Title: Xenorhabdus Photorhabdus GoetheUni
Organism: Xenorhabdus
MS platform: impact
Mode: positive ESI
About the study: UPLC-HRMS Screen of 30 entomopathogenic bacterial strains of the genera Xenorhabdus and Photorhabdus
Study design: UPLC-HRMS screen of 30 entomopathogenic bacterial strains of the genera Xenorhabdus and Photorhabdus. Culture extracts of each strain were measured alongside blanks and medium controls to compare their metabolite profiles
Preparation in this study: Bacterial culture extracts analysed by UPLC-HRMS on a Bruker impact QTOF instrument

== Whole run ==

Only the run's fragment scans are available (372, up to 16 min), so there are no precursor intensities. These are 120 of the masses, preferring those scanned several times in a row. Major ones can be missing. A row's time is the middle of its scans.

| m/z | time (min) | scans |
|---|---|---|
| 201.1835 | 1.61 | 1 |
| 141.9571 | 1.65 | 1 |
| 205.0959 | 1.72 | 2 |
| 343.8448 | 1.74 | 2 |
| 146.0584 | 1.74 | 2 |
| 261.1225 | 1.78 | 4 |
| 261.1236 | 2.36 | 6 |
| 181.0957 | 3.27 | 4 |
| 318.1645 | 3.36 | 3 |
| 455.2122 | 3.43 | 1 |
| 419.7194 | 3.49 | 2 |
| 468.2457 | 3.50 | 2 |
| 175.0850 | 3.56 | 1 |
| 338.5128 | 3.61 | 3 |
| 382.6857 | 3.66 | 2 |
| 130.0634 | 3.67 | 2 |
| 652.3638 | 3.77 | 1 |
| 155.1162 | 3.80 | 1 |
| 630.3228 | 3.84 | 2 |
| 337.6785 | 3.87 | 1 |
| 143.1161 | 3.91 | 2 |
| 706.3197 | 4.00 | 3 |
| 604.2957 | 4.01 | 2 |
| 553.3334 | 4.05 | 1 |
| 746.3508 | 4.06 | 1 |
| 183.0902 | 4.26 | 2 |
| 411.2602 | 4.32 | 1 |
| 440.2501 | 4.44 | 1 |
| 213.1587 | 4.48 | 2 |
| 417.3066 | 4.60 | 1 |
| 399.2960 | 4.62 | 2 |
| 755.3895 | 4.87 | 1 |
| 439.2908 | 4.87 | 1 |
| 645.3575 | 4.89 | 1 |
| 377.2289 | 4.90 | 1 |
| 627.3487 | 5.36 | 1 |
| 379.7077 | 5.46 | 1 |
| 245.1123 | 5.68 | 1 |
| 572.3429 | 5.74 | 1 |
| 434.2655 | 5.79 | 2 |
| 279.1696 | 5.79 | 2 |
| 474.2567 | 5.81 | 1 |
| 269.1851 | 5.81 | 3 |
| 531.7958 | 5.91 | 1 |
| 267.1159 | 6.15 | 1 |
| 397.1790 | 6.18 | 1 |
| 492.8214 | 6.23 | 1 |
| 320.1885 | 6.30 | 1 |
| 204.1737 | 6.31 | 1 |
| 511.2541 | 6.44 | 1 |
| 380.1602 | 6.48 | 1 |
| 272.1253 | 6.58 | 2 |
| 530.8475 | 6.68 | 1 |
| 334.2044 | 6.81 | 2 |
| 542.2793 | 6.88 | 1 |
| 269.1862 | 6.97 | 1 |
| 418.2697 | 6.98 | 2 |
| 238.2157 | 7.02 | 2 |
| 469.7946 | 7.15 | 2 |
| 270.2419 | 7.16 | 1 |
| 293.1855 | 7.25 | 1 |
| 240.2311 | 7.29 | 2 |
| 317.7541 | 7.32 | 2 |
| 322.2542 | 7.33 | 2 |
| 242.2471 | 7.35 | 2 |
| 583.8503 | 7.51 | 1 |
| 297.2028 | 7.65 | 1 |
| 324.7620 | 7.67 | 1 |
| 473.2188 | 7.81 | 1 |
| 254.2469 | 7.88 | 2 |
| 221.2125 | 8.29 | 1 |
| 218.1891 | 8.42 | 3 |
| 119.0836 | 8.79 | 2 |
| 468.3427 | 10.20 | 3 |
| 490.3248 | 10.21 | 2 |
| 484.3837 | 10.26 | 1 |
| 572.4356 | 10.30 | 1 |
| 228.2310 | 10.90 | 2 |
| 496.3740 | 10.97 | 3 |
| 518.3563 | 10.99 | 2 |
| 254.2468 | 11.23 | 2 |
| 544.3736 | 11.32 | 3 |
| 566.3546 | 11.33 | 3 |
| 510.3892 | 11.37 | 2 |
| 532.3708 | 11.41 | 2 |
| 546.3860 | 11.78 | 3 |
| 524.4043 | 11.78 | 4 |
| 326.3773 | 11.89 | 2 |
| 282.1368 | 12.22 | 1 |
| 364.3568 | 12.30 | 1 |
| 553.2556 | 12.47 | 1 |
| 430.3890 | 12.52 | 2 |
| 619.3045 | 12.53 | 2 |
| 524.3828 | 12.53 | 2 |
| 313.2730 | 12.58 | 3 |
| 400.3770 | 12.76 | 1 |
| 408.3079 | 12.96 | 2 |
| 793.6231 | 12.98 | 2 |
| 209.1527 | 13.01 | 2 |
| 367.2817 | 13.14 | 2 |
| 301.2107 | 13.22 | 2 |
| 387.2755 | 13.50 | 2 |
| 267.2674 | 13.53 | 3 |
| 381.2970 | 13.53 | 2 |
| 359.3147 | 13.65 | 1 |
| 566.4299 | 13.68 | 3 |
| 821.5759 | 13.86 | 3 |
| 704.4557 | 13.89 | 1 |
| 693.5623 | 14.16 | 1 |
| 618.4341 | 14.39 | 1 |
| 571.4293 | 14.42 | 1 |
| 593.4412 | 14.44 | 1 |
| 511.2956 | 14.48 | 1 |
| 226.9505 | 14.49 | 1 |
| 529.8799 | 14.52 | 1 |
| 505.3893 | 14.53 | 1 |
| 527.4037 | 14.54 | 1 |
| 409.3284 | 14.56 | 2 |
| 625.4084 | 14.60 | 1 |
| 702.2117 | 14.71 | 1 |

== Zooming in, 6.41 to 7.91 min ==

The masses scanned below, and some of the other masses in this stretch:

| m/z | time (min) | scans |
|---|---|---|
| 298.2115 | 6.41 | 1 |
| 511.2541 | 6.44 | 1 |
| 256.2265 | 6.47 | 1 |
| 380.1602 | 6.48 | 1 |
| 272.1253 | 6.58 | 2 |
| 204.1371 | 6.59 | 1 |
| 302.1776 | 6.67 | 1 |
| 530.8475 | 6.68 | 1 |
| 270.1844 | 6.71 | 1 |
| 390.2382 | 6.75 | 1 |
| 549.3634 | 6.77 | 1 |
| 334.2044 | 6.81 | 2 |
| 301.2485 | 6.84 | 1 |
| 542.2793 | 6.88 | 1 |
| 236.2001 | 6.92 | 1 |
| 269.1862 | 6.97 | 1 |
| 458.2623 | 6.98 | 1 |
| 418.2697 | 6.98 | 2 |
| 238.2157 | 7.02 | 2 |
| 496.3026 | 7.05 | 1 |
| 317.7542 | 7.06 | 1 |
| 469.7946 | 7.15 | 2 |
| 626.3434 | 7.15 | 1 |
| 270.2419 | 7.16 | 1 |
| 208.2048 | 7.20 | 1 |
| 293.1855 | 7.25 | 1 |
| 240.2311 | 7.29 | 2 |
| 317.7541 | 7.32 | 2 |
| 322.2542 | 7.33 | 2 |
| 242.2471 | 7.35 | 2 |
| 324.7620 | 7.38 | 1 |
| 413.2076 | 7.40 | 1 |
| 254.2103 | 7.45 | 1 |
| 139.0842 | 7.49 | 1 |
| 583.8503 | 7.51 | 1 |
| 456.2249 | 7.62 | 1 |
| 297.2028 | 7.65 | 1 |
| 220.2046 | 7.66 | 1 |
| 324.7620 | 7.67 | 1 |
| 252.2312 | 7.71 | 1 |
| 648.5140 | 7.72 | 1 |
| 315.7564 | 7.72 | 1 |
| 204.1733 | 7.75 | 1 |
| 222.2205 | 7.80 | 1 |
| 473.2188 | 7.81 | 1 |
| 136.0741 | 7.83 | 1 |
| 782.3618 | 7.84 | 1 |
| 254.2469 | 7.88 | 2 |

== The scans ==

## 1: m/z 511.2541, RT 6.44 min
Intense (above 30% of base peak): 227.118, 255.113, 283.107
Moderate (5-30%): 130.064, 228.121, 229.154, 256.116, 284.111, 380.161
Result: C27H35N4O6+; most likely C27H34N4O6 as [M+H]+. No structure assigned.
Peak assignments: 283.107 C16H15N2O3+; 227.118 C14H15N2O+; 130.064 C9H8N+

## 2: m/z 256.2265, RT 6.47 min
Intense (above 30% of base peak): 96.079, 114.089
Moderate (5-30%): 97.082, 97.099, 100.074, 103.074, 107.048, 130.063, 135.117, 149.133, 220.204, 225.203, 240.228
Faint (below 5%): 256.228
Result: C15H30NO2+; most likely C15H29NO2 as [M+H]+. No structure assigned.
Peak assignments: 220.204 C15H26N+ loss of 2 H2O; 135.117 C10H15+; 114.089 C6H12NO+ loss of C9H18O; 107.048 C7H7O+; 103.074 C5H11O2+ loss of C10H19N; 100.074 C5H10NO+ loss of C10H20O; 97.099 C7H13+ loss of C8H17NO2; 96.079 C6H10N+ loss of C9H20O2

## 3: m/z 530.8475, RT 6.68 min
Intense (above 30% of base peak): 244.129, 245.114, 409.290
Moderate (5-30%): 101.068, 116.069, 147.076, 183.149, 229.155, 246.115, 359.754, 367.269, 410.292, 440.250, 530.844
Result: Low-mass fragments fit 116.069 C5H10NO2+. No confident formula. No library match.

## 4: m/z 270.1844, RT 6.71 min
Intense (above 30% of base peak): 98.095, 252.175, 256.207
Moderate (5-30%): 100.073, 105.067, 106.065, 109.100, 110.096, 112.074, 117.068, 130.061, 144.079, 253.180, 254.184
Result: Ion formula probably C18H24NO+.
Peak assignments: 252.175 C18H22N+ loss of H2O; 144.079 C10H10N+ loss of C8H14O; 117.068 C9H9+ loss of C9H15NO; 112.074 C6H10NO+ loss of C12H14; 110.096 C7H12N+ loss of C11H12O; 109.100 C8H13+ loss of C10H11NO; 106.065 C7H8N+ loss of C11H16O; 100.073 C5H10NO+ loss of C13H14; 98.095 C6H12N+ loss of C12H12O

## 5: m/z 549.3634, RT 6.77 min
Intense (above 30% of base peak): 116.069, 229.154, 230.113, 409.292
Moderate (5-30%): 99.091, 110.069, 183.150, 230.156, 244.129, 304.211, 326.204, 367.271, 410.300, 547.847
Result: Low-mass fragments fit 116.069 C5H10NO2+, 99.091 C5H11N2+. No confident formula. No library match.

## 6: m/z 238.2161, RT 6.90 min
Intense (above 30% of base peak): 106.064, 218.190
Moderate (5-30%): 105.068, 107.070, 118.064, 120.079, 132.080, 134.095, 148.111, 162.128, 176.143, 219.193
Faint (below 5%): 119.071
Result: C15H28NO+; most likely C15H27NO as [M+H]+. No structure assigned.

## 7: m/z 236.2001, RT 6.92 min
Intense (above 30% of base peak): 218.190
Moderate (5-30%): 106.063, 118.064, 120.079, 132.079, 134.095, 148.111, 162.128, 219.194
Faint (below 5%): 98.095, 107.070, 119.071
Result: C15H26NO+; most likely C15H25NO as [M+H]+. No structure assigned.
Peak assignments: 218.190 C15H24N+ loss of H2O; 162.128 C11H16N+ loss of C4H10O; 148.111 C10H14N+ loss of C5H12O; 134.095 C9H12N+ loss of C6H14O; 120.079 C8H10N+ loss of C7H16O; 118.064 C8H8N+; 106.063 C7H8N+ loss of C8H18O; 98.095 C6H12N+ loss of C9H14O

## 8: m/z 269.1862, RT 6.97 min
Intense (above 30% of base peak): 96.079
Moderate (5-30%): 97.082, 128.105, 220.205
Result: Candidate ion formulas, none certain: C14H25N2O3+, score 0.18. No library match.

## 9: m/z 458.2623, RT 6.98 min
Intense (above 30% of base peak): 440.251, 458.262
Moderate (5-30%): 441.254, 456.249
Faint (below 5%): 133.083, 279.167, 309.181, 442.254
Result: Mass differences fit H2O to 440.251. Candidate ion formulas, none certain: C25H36N3O5+, score 0.72. Top candidate: [M+H]+ of C25H35N3O5. Under C25H36N3O5+: assigned product ions: 440.251 C25H34N3O4+, 279.167 C15H23N2O3+. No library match.

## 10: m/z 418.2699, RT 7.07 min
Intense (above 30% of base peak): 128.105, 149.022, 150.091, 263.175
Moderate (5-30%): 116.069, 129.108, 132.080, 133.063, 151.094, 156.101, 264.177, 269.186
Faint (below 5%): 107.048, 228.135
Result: C23H36N3O4+; most likely C23H35N3O4 as [M+H]+. No structure assigned. Likely class: Carboxylic acids and derivatives.
Possible structures for C23H35N3O4 [M+H]+ (probability): CC(=O)NC(CC(C)C)C(=O)NC(CC(C)C)C(=O)NC(C=O)Cc1ccccc1: 0.16; other: 0.84
Peak assignments: 228.135 C15H18NO+ loss of C8H18N2O3; 156.101 C8H14NO2+; 150.091 C9H12NO+; 149.022 C8H5O3+; 133.063 C9H9O+; 132.080 C9H10N+; 128.105 C7H14NO+; 116.069 C5H10NO2+; 107.048 C7H7O+

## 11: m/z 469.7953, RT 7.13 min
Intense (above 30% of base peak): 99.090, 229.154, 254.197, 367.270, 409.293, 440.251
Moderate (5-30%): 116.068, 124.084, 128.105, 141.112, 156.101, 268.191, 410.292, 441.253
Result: Low-mass fragments fit 116.068 C5H10NO2+, 99.090 C5H11N2+. No confident formula. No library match.

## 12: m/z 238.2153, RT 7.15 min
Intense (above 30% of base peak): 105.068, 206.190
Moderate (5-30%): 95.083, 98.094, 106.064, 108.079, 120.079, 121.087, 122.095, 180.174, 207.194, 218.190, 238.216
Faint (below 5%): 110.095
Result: Composition C15H28NO+; not identified further.
Peak assignments: 238.216 C15H28NO+ precursor; 206.190 C14H24N+ loss of CH4O; 180.174 C12H22N+ loss of C3H6O; 122.095 C8H12N+ loss of C7H16O; 120.079 C8H10N+; 110.095 C7H12N+ loss of C8H16O; 108.079 C7H10N+ loss of C8H18O; 106.064 C7H8N+; 105.068 C8H9+; 98.094 C6H12N+ loss of C9H16O; 95.083 C7H11+ loss of C8H17NO

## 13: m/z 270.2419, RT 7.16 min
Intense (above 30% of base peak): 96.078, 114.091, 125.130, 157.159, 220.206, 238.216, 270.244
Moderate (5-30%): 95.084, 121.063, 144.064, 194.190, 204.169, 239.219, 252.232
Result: Mass differences fit H2O to 252.232, CH4O to 238.216. Low-mass fragments fit 125.130 C9H17+. No confident formula. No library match.

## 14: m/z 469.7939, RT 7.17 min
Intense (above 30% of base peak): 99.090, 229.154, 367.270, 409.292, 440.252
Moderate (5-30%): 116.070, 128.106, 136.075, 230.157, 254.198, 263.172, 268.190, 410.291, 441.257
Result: Low-mass fragments fit 116.070 C5H10NO2+, 99.090 C5H11N2+. No confident formula. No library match.

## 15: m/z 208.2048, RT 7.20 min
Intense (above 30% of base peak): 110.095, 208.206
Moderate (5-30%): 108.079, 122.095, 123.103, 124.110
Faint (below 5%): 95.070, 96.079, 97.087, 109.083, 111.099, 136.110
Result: C14H26N+; most likely C14H25N as [M+H]+. No structure assigned. Likely class: Pyridines and derivatives.
Possible structures for C14H25N [M+H]+ (probability): Koreenceine A, CCCCCCCC=CC1=NCCCC1: 0.43; other: 0.57
Peak assignments: 208.206 C14H26N+ precursor; 136.110 C9H14N+ loss of C5H12; 124.110 C8H14N+ loss of C6H12; 122.095 C8H12N+ loss of C6H14; 110.095 C7H12N+ loss of C7H14; 108.079 C7H10N+ loss of C7H16; 96.079 C6H10N+ loss of C8H16

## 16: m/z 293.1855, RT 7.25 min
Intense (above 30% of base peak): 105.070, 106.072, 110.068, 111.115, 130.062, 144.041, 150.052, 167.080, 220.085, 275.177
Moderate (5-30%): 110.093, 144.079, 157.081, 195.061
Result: Candidate ion formulas, none certain: C16H25N2O3+, score 0.62. Top candidate: [M+H]+ of C16H24N2O3. Under C16H25N2O3+: assigned product ions: 167.080 C8H11N2O2+, 150.052 C8H8NO2+, 144.079 C10H10N+, 144.041 C9H6NO+, 130.062 C9H8N+, 111.115 C8H15+, 105.070 C8H9+. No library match.

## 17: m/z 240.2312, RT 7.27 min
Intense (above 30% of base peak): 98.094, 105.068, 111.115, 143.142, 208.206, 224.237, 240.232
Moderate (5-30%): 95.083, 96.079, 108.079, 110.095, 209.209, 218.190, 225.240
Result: Composition C15H30NO+; not identified further.
Peak assignments: 240.232 C15H30NO+ precursor; 208.206 C14H26N+ loss of CH4O; 143.142 C9H19O+ loss of C6H11N; 111.115 C8H15+ loss of C7H15NO; 110.095 C7H12N+ loss of C8H18O; 108.079 C7H10N+; 105.068 C8H9+; 98.094 C6H12N+ loss of C9H18O; 96.079 C6H10N+ loss of C9H20O; 95.083 C7H11+ loss of C8H19NO

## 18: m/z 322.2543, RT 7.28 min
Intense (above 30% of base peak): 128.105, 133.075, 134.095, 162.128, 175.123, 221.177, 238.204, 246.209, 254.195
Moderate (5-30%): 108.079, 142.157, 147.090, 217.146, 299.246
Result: Low-mass fragments fit 142.157 C9H20N+. No confident formula. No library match.

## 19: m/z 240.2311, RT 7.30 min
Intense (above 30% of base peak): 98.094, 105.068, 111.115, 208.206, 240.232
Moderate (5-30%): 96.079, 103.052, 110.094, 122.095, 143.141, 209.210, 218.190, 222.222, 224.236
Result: Composition C15H30NO+; not identified further.
Peak assignments: 240.232 C15H30NO+ precursor; 208.206 C14H26N+ loss of CH4O; 143.141 C9H19O+ loss of C6H11N; 122.095 C8H12N+; 111.115 C8H15+ loss of C7H15NO; 110.094 C7H12N+ loss of C8H18O; 105.068 C8H9+; 98.094 C6H12N+ loss of C9H18O; 96.079 C6H10N+ loss of C9H20O

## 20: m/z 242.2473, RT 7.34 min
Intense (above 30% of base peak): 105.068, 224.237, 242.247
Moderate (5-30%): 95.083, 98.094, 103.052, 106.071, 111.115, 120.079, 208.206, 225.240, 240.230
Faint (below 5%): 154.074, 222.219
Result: C15H32NO+; most likely C15H31NO as [M+H]+. No structure assigned.

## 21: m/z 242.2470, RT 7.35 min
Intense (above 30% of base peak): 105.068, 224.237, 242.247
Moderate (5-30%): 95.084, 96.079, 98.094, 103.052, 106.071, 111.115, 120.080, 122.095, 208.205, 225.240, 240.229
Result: C15H32NO+; most likely C15H31NO as [M+H]+. No structure assigned.

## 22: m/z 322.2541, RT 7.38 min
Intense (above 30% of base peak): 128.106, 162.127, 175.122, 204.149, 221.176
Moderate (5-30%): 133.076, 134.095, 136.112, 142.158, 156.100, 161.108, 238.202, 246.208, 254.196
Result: Low-mass fragments fit 142.158 C9H20N+, 136.112 C9H14N+. No confident formula. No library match.

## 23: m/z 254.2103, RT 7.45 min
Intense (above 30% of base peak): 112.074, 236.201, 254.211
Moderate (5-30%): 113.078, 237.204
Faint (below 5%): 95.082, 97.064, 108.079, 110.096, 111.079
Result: Composition C15H28NO2+; not identified further.
Peak assignments: 254.211 C15H28NO2+ precursor; 236.201 C15H26NO+ loss of H2O; 112.074 C6H10NO+ loss of C9H18O; 111.079 C7H11O+ loss of C8H17NO; 110.096 C7H12N+ loss of C8H16O2; 108.079 C7H10N+ loss of C8H18O2; 97.064 C6H9O+ loss of C9H19NO

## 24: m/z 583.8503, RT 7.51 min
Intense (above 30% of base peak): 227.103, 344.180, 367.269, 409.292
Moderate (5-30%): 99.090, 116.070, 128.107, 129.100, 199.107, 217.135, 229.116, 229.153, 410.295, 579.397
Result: Low-mass fragments fit 116.070 C5H10NO2+, 99.090 C5H11N2+. No confident formula. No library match.

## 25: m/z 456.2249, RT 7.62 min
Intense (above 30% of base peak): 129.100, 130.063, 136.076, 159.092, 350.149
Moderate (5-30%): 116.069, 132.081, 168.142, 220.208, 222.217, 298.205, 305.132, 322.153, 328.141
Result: Low-mass fragments fit 116.069 C5H10NO2+. No confident formula. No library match.

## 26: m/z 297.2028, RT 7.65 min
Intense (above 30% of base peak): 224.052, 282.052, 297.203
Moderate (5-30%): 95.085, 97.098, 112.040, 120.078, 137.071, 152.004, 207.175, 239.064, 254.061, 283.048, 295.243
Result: Low-mass fragments fit 95.085 C7H11+. No confident formula. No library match.

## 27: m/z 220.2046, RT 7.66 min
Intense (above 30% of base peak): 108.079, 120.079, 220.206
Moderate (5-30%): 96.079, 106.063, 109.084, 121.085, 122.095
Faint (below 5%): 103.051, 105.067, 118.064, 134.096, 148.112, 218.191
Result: Composition C15H26N+; not identified further.
Peak assignments: 220.206 C15H26N+ precursor; 148.112 C10H14N+ loss of C5H12; 134.096 C9H12N+ loss of C6H14; 122.095 C8H12N+ loss of C7H14; 120.079 C8H10N+ loss of C7H16; 108.079 C7H10N+ loss of C8H16; 106.063 C7H8N+ loss of C8H18; 96.079 C6H10N+ loss of C9H16

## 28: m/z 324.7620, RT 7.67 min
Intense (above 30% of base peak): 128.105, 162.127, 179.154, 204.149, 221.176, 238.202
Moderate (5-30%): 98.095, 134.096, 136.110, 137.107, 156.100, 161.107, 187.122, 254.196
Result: Low-mass fragments fit 98.095 C6H12N+. No confident formula. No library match.

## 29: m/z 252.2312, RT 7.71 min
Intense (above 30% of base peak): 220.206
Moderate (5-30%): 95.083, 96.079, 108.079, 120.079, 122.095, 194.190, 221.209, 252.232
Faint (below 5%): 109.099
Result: Composition C16H30NO+; not identified further.
Peak assignments: 252.232 C16H30NO+ precursor; 220.206 C15H26N+ loss of CH4O; 194.190 C13H24N+ loss of C3H6O; 122.095 C8H12N+ loss of C8H18O; 120.079 C8H10N+; 109.099 C8H13+ loss of C8H17NO; 108.079 C7H10N+ loss of C9H20O; 96.079 C6H10N+ loss of C10H20O; 95.083 C7H11+ loss of C9H19NO

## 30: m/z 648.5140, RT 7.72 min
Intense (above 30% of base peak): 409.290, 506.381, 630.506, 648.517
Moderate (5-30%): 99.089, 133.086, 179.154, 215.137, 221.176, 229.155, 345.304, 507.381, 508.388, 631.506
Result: Ion formula probably C39H70NO6+.
Peak assignments: 648.517 C39H70NO6+ precursor; 630.506 C39H68NO5+ loss of H2O; 506.381 C30H52NO5+ loss of C9H18O; 409.290 C24H41O5+; 229.155 C16H21O+

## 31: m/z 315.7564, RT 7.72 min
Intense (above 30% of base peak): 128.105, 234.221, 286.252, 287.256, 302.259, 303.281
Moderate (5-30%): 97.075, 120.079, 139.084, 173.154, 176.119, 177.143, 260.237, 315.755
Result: No confident formula. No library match.

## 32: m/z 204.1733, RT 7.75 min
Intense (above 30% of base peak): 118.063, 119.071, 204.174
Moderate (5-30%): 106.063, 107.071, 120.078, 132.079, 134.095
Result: Composition C14H22N+; not identified further.
Peak assignments: 204.174 C14H22N+ precursor; 134.095 C9H12N+ loss of C5H10; 132.079 C9H10N+ loss of C5H12; 120.078 C8H10N+ loss of C6H12; 118.063 C8H8N+ loss of C6H14; 106.063 C7H8N+ loss of C7H14

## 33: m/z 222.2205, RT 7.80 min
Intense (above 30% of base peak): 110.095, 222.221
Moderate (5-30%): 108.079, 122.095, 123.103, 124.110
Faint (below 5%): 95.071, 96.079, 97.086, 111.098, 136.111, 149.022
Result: C15H28N+; most likely C15H27N as [M+H]+. No structure assigned.
Possible structures for C15H27N [M+H]+ (probability): CCCCCCCCC=CC1=NCCCC1 (in silico): 0.13; other: 0.87
Peak assignments: 222.221 C15H28N+ precursor; 136.111 C9H14N+ loss of C6H14; 124.110 C8H14N+ loss of C7H14; 122.095 C8H12N+ loss of C7H16; 110.095 C7H12N+ loss of C8H16; 108.079 C7H10N+ loss of C8H18; 96.079 C6H10N+ loss of C9H18

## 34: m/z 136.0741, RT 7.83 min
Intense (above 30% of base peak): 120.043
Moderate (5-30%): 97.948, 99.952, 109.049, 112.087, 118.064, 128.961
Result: Ion formula probably C8H10NO+.
Peak assignments: 120.043 C7H6NO+ loss of CH4; 118.064 C8H8N+ loss of H2O

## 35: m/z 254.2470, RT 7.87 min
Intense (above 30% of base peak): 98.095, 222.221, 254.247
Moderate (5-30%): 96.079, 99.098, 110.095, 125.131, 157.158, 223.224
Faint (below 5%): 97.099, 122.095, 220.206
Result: C16H32NO+; most likely C16H31NO as [M+H]+. No structure assigned.
Peak assignments: 254.247 C16H32NO+ precursor; 222.221 C15H28N+ loss of CH4O; 220.206 C15H26N+; 157.158 C10H21O+ loss of C6H11N; 125.131 C9H17+ loss of C7H15NO; 122.095 C8H12N+; 110.095 C7H12N+ loss of C9H20O; 98.095 C6H12N+ loss of C10H20O; 97.099 C7H13+ loss of C9H19NO; 96.079 C6H10N+ loss of C10H22O

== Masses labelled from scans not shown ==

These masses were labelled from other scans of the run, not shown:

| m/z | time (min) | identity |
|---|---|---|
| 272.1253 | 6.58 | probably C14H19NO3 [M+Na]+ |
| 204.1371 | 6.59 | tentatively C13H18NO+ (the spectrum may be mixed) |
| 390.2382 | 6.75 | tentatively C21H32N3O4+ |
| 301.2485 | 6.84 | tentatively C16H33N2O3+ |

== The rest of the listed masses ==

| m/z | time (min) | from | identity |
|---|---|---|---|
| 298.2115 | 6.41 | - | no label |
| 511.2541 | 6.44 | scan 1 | probably C27H34N4O6 [M+H]+ |
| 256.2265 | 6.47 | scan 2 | probably C15H29NO2 [M+H]+ |
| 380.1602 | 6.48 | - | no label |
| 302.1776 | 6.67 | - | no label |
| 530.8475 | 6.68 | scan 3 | no label |
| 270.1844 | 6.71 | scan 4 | tentatively C18H24NO+ |
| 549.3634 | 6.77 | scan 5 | no label |
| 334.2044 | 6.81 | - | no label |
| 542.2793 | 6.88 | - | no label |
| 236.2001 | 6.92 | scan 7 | probably C15H25NO [M+H]+ |
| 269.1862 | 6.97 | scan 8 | no label |
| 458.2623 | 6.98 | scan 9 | no label |
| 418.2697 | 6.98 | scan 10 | probably C23H35N3O4 [M+H]+ |
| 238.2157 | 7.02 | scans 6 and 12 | probably C15H27NO [M+H]+ |
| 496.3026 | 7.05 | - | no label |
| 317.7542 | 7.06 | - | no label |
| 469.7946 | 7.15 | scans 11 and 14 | no label |
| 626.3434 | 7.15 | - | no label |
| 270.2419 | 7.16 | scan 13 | no label |
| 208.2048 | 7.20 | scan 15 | probably C14H25N [M+H]+ |
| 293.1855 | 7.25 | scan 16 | no label |
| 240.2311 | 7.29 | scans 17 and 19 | C15H30NO+ |
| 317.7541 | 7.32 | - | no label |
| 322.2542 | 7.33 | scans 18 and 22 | no label |
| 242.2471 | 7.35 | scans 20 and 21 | probably C15H31NO [M+H]+ |
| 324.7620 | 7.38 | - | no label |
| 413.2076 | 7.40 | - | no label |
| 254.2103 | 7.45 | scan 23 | C15H28NO2+ |
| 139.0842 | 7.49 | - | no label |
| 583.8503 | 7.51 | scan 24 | no label |
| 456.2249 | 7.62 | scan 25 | no label |
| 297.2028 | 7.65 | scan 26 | no label |
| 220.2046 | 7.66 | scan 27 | C15H26N+ |
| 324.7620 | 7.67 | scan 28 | no label |
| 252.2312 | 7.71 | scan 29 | C16H30NO+ |
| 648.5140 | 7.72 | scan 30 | tentatively C39H70NO6+ |
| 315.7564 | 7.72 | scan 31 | no label |
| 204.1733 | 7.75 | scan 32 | C14H22N+ |
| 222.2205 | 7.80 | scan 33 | probably C15H27N [M+H]+ |
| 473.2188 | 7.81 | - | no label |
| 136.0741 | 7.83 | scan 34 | tentatively C8H10NO+ |
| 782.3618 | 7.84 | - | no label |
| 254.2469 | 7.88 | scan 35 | probably C16H31NO [M+H]+ |